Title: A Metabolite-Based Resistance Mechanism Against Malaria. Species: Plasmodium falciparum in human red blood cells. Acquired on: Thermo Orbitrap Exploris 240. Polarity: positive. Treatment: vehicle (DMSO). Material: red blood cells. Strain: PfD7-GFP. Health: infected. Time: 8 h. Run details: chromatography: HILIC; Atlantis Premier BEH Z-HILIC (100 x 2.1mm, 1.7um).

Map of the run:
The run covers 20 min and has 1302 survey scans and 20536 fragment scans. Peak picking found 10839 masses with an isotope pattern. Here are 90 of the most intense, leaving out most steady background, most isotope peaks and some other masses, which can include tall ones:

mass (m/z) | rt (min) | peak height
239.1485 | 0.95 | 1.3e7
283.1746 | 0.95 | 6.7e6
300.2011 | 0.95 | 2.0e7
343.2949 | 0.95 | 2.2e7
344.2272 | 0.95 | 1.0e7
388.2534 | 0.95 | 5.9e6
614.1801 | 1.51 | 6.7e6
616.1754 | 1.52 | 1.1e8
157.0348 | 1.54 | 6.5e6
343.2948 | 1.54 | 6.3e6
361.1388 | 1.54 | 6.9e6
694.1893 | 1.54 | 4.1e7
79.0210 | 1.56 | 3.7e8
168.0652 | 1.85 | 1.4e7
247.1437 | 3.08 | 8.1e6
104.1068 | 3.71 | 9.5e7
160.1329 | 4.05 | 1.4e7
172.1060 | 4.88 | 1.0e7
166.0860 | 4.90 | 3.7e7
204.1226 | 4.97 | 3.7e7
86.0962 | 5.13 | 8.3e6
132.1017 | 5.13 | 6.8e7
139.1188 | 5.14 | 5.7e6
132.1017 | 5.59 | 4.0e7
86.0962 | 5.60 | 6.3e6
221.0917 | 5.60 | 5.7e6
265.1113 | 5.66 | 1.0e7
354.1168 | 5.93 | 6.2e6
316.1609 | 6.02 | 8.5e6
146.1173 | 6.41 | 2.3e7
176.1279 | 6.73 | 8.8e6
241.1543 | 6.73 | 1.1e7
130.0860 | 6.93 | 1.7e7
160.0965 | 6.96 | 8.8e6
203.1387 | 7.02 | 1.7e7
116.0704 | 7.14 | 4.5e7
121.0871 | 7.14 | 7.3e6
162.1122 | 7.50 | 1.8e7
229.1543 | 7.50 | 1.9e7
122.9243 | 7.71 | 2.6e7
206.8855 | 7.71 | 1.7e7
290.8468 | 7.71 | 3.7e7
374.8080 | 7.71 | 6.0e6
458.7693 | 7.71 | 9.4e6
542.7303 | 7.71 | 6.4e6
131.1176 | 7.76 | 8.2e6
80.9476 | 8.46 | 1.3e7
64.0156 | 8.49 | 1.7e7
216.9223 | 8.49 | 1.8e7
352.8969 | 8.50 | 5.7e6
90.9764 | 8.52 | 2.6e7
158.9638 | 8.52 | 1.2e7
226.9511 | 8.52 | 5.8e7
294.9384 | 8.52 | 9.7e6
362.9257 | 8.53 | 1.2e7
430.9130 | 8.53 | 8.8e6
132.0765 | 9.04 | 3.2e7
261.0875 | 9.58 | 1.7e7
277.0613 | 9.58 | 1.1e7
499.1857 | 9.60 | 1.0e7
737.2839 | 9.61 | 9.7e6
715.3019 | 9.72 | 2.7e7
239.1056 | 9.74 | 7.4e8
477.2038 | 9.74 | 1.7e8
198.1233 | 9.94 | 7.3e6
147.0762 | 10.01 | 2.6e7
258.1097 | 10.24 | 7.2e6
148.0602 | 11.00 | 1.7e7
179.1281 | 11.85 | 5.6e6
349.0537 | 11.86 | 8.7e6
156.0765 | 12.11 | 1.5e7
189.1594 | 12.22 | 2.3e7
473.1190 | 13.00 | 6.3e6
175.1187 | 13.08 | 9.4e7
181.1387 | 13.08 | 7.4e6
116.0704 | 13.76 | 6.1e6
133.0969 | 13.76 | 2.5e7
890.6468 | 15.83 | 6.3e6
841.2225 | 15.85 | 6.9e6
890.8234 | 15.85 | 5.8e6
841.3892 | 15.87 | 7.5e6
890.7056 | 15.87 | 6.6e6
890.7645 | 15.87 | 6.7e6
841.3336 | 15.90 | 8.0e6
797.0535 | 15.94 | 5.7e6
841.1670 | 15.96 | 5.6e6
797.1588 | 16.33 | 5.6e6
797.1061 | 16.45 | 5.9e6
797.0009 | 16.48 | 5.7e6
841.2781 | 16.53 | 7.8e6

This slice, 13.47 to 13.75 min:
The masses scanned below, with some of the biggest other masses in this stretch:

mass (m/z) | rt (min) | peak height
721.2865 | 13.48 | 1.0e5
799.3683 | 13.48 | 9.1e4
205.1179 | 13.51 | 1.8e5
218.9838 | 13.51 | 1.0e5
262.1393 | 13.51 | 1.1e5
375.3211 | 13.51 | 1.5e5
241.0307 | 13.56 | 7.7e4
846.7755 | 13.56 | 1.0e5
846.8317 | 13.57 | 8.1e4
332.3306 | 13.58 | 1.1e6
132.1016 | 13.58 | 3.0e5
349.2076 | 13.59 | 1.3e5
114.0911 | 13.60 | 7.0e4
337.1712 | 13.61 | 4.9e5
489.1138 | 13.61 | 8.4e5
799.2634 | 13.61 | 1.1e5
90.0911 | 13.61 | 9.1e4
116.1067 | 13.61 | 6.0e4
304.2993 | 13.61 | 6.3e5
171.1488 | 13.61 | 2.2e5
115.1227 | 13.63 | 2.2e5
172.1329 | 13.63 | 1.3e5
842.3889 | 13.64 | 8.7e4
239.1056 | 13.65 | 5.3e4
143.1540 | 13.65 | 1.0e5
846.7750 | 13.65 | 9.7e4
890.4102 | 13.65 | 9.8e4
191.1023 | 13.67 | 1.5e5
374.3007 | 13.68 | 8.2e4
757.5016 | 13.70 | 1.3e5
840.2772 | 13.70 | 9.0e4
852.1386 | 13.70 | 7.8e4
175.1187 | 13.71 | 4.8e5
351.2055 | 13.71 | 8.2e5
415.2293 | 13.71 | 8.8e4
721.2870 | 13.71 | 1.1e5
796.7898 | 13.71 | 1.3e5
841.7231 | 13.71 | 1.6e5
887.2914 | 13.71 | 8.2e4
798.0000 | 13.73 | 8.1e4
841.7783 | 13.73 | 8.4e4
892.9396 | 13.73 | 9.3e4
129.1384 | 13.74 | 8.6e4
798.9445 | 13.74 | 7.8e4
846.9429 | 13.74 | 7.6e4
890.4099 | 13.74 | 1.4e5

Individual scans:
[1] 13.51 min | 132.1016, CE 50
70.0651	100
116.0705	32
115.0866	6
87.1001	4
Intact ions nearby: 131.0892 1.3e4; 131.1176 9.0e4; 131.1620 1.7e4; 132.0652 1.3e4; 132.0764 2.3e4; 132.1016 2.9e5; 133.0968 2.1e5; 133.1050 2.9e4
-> Ion C6H14NO2+, likely [M+H]+ of C6H13NO2; structure open.
Candidates for C6H13NO2 [M+H]+, with the chance of each:
Leucine, CC(C)CC(N)C(=O)O, p=19%
none of these, p=81%
Fragment ions:
70.0651 = C4H8N+
116.0705 = C5H10NO2+

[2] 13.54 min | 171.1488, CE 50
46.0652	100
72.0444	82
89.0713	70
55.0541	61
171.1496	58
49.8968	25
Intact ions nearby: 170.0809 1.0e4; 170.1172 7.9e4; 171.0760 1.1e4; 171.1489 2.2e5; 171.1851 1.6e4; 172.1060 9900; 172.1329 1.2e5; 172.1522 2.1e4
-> Ion C9H19N2O+, likely [M+H]+ of C9H18N2O; structure open.
Candidates for C9H18N2O [M+H]+, with the chance of each:
3-Cyclohexyl-1,1-dimethylurea, CN(C)C(=O)NC1CCCCC1, p=31%
none of these, p=69%
Fragment ions:
46.0652 = C2H8N+
55.0541 = C4H7+
72.0444 = C3H6NO+
89.0713 = C3H9N2O+
171.1496 = C9H19N2O+ (precursor)

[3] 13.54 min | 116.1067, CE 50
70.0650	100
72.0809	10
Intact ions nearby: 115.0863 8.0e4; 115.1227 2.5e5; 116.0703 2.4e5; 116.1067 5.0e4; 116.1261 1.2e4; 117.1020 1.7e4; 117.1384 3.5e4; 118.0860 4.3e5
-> Composition C6H14NO+; not identified further.
Fragment ions:
70.0650 = C4H8N+
72.0809 = C4H10N+

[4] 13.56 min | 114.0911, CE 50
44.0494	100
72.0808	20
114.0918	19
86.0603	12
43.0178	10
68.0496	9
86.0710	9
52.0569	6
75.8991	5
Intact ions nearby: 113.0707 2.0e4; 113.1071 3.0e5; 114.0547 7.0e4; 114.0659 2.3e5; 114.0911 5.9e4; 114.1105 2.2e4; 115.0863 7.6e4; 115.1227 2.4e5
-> Composition C6H12NO+; not identified further.
Fragment ions:
43.0178 = C2H3O+
44.0494 = C2H6N+
68.0496 = C4H6N+
72.0808 = C4H10N+
86.0603 = C4H8NO+
114.0918 = C6H12NO+ (precursor)

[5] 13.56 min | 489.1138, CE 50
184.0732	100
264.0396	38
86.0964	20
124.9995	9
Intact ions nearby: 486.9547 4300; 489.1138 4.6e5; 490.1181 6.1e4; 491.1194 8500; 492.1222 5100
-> Level 2: Citicoline | C14H27N4O11P2 | [M]+ | C[N+](C)(C)CCOP(=O)(O)OP(=O)(O)OCC1OC(n2ccc(N)nc2=O)C(O)C1O.
Fragment ions:
86.0964 = C5H12N+
124.9995 = C2H6O4P+
184.0732 = C5H15NO4P+ phosphocholine head group

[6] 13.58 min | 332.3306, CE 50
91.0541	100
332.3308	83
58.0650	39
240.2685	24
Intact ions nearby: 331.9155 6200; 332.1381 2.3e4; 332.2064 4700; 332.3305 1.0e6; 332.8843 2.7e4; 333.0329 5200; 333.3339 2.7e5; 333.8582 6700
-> Benzyl-dimethyl-tetradecylammonium, CCCCCCCCCCCCCC[N+](C)(C)Cc1ccccc1 or a close isomer (C23H42N, [M]+). Likely class: Benzene and substituted derivatives.
Fragment ions:
58.0650 = C3H8N+
91.0541 = C7H7+
240.2685 = C16H34N+
332.3308 = C23H42N+ (precursor)

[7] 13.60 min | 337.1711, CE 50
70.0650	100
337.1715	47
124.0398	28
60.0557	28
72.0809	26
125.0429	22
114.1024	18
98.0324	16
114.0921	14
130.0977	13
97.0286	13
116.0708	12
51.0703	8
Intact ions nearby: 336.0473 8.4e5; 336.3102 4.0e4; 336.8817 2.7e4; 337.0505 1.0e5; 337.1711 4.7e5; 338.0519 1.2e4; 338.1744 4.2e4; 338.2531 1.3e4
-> Ion C12H25N4O7+, likely [M+H]+ of C12H24N4O7; structure open.
Candidates for C12H24N4O7 [M+H]+, with the chance of each:
NC(N)=NCCCC(NCC(=O)C(O)C(O)C(O)CO)C(=O)O, p=4%
N2-Fructopyranosylarginine, N=C(N)NCCCC(NCC1(O)OCC(O)C(O)C1O)C(=O)O, p=4%
NC(N)=NCCCC(N)C(=O)OCC1OC(O)C(O)C(O)C1O, p=4%
none of these, p=88%
Fragment ions:
70.0650 = C4H8N+
72.0809 = C4H10N+
97.0286 = C5H5O2+
114.0921 = C6H12NO+
114.1024 = C5H12N3+
116.0708 = C5H10NO2+
124.0398 = C6H6NO2+
130.0977 = C5H12N3O+
337.1715 = C12H25N4O7+ (precursor)

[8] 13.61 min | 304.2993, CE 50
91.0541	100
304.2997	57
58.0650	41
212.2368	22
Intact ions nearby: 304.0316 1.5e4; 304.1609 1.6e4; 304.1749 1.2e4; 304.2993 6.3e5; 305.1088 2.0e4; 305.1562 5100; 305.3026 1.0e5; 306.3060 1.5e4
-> Benzododecinium, CCCCCCCCCCCC[N+](C)(C)Cc1ccccc1 or a close isomer (C21H38N, [M]+). Likely class: Benzene and substituted derivatives.
Fragment ions:
58.0650 = C3H8N+
91.0541 = C7H7+
212.2368 = C14H30N+
304.2997 = C21H38N+ (precursor)

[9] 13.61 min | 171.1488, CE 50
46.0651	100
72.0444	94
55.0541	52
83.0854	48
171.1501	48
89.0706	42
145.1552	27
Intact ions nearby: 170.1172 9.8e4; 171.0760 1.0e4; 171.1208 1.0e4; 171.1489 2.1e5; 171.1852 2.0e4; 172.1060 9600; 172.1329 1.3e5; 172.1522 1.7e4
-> C9H18N2O, seen as [M+H]+; assigned to 3-Cyclohexyl-1,1-dimethylurea, CN(C)C(=O)NC1CCCCC1.
Candidates for C9H18N2O [M+H]+, with the chance of each:
3-Cyclohexyl-1,1-dimethylurea, CN(C)C(=O)NC1CCCCC1, p=92%
none of these, p=8%
Fragment ions:
46.0651 = C2H8N+
55.0541 = C4H7+
72.0444 = C3H6NO+
83.0854 = C6H11+ (piece *C1CCCCC1)
89.0706 = C3H9N2O+
171.1501 = C9H19N2O+ (precursor)

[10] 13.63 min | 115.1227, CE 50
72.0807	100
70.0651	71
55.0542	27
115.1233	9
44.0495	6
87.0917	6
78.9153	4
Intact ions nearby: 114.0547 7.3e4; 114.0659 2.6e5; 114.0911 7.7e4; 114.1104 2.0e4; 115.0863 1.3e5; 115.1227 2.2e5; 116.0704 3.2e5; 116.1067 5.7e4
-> Ion C6H15N2+, likely [M+H]+ of C6H14N2; structure open.
Candidates for C6H14N2 [M+H]+, with the chance of each:
2,4,5-trimethylimidazolidine, CC1NC(C)C(C)N1, p=5%
2-methyl-1,3-diazepane, CC1NCCCCN1, p=4%
N'-ethenylbutane-1,4-diamine, C=CNCCCCN, p=4%
2-(aziridin-1-yl)-2-methylpropan-1-amine, CC(C)(CN)N1CC1, p=3%
none of these, p=84%
Fragment ions:
44.0495 = C2H6N+
55.0542 = C4H7+
70.0651 = C4H8N+
72.0807 = C4H10N+
87.0917 = C4H11N2+
115.1233 = C6H15N2+ (precursor)

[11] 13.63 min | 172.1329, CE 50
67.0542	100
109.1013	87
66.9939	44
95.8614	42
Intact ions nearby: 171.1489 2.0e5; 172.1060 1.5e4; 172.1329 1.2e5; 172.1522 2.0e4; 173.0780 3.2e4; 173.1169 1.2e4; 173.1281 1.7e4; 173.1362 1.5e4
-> Composition C9H18NO2+; not identified further.
Fragment ions:
67.0542 = C5H7+
109.1013 = C8H13+

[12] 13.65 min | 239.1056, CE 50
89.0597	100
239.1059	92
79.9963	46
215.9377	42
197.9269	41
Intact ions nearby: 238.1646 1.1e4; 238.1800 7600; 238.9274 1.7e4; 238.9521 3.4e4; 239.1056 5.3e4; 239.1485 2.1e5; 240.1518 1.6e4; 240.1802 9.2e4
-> Best ion formula, uncertain: C8H19N2O4S+. The spectrum may be mixed.

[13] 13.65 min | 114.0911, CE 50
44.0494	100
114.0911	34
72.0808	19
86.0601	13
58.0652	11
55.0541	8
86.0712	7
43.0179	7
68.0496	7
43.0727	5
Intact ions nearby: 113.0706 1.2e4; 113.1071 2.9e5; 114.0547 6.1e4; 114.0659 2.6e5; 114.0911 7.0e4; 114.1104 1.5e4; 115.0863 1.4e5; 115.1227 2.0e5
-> Composition C6H12NO+; not identified further.
Fragment ions:
43.0179 = C2H3O+
44.0494 = C2H6N+
55.0541 = C4H7+
58.0652 = C3H8N+
68.0496 = C4H6N+
72.0808 = C4H10N+
86.0601 = C4H8NO+
114.0911 = C6H12NO+ (precursor)

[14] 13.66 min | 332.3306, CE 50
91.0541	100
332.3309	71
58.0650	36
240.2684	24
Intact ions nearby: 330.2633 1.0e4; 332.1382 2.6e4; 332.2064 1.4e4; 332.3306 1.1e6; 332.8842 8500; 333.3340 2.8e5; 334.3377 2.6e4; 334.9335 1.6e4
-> Benzyl-dimethyl-tetradecylammonium, CCCCCCCCCCCCCC[N+](C)(C)Cc1ccccc1 or a close isomer (C23H42N, [M]+).
Fragment ions:
58.0650 = C3H8N+
91.0541 = C7H7+
240.2684 = C16H34N+
332.3309 = C23H42N+ (precursor)

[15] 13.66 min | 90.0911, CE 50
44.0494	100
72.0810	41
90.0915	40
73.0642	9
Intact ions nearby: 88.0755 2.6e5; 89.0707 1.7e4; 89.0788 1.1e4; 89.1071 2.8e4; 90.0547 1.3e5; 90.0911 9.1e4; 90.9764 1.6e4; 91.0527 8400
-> Ion C4H12NO+, likely [M+H]+ of C4H11NO; structure open.
Candidates for C4H11NO [M+H]+, with the chance of each:
Dimethylethanolamine, CN(C)CCO, p=23%
2-ethoxyethanamine, CCOCCN, p=17%
3-aminobutan-1-ol, CC(N)CCO, p=5%
2-(ethylamino)ethanol, CCNCCO, p=3%
3-(methylamino)propan-1-ol, CNCCCO, p=3%
none of these, p=49%
Fragment ions:
44.0494 = C2H6N+
72.0810 = C4H10N+
73.0642 = C4H9O+
90.0915 = C4H12NO+ (precursor)

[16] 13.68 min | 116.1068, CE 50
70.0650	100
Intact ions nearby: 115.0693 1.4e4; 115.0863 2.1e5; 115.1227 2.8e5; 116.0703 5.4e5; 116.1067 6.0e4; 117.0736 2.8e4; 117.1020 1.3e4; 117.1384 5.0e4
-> Composition C6H14NO+; not identified further.
Fragment ions:
70.0650 = C4H8N+

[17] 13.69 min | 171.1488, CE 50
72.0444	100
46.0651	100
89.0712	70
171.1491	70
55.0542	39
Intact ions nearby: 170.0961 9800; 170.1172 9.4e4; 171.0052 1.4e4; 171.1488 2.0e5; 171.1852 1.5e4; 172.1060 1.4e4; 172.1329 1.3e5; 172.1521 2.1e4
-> C9H18N2O, seen as [M+H]+; assigned to 3-Cyclohexyl-1,1-dimethylurea, CN(C)C(=O)NC1CCCCC1.
Candidates for C9H18N2O [M+H]+, with the chance of each:
3-Cyclohexyl-1,1-dimethylurea, CN(C)C(=O)NC1CCCCC1, p=92%
none of these, p=8%
Fragment ions:
46.0651 = C2H8N+
55.0542 = C4H7+
72.0444 = C3H6NO+
89.0712 = C3H9N2O+
171.1491 = C9H19N2O+ (precursor)

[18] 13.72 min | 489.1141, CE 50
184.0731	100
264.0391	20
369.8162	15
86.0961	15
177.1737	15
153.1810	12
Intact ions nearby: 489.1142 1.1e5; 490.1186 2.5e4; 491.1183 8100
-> Composition C14H27N4O11P2+; not identified further.
Fragment ions:
86.0961 = C5H12N+
184.0731 = C5H15NO4P+
264.0391 = C5H16NO7P2+

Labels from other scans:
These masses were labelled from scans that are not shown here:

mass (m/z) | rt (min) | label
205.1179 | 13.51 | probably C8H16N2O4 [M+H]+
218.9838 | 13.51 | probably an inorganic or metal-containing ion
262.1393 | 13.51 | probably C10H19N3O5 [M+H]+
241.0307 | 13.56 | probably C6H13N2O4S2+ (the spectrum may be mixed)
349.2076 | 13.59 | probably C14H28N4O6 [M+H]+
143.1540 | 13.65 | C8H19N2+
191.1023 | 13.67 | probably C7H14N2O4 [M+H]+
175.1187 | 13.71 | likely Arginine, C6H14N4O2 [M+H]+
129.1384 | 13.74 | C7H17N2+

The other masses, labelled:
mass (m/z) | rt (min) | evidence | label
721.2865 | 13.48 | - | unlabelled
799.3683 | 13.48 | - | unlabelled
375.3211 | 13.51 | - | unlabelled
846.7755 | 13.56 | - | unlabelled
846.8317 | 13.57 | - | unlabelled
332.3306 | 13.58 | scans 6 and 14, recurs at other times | Benzyl-dimethyl-tetradecylammonium or an isomer, C23H42N [M]+, usually a lab contaminant (perhaps background, or a peak's tail)
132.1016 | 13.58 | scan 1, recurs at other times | probably C6H13NO2 [M+H]+ (perhaps background, or a peak's tail)
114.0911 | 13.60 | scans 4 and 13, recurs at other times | C6H12NO+ (perhaps background, or a peak's tail)
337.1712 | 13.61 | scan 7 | probably C12H24N4O7 [M+H]+
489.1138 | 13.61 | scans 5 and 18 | putatively Citicoline, C14H27N4O11P2 [M]+
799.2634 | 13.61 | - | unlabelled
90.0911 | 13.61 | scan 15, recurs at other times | probably C4H11NO [M+H]+ (perhaps background, or a peak's tail)
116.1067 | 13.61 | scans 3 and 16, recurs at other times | C6H14NO+ (perhaps background, or a peak's tail)
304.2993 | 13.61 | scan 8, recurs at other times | Benzododecinium or an isomer, C21H38N [M]+, usually a lab contaminant (perhaps background, or a peak's tail)
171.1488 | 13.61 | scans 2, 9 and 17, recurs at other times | 3-Cyclohexyl-1,1-dimethylurea, C9H18N2O [M+H]+ (perhaps background, or a peak's tail)
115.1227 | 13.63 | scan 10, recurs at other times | probably C6H14N2 [M+H]+ (perhaps background, or a peak's tail)
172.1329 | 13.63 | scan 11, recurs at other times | C9H18NO2+ (perhaps background, or a peak's tail)
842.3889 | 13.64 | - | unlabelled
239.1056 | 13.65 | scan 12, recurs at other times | tentatively C8H19N2O4S+ (the spectrum may be mixed) (perhaps background, or a peak's tail)
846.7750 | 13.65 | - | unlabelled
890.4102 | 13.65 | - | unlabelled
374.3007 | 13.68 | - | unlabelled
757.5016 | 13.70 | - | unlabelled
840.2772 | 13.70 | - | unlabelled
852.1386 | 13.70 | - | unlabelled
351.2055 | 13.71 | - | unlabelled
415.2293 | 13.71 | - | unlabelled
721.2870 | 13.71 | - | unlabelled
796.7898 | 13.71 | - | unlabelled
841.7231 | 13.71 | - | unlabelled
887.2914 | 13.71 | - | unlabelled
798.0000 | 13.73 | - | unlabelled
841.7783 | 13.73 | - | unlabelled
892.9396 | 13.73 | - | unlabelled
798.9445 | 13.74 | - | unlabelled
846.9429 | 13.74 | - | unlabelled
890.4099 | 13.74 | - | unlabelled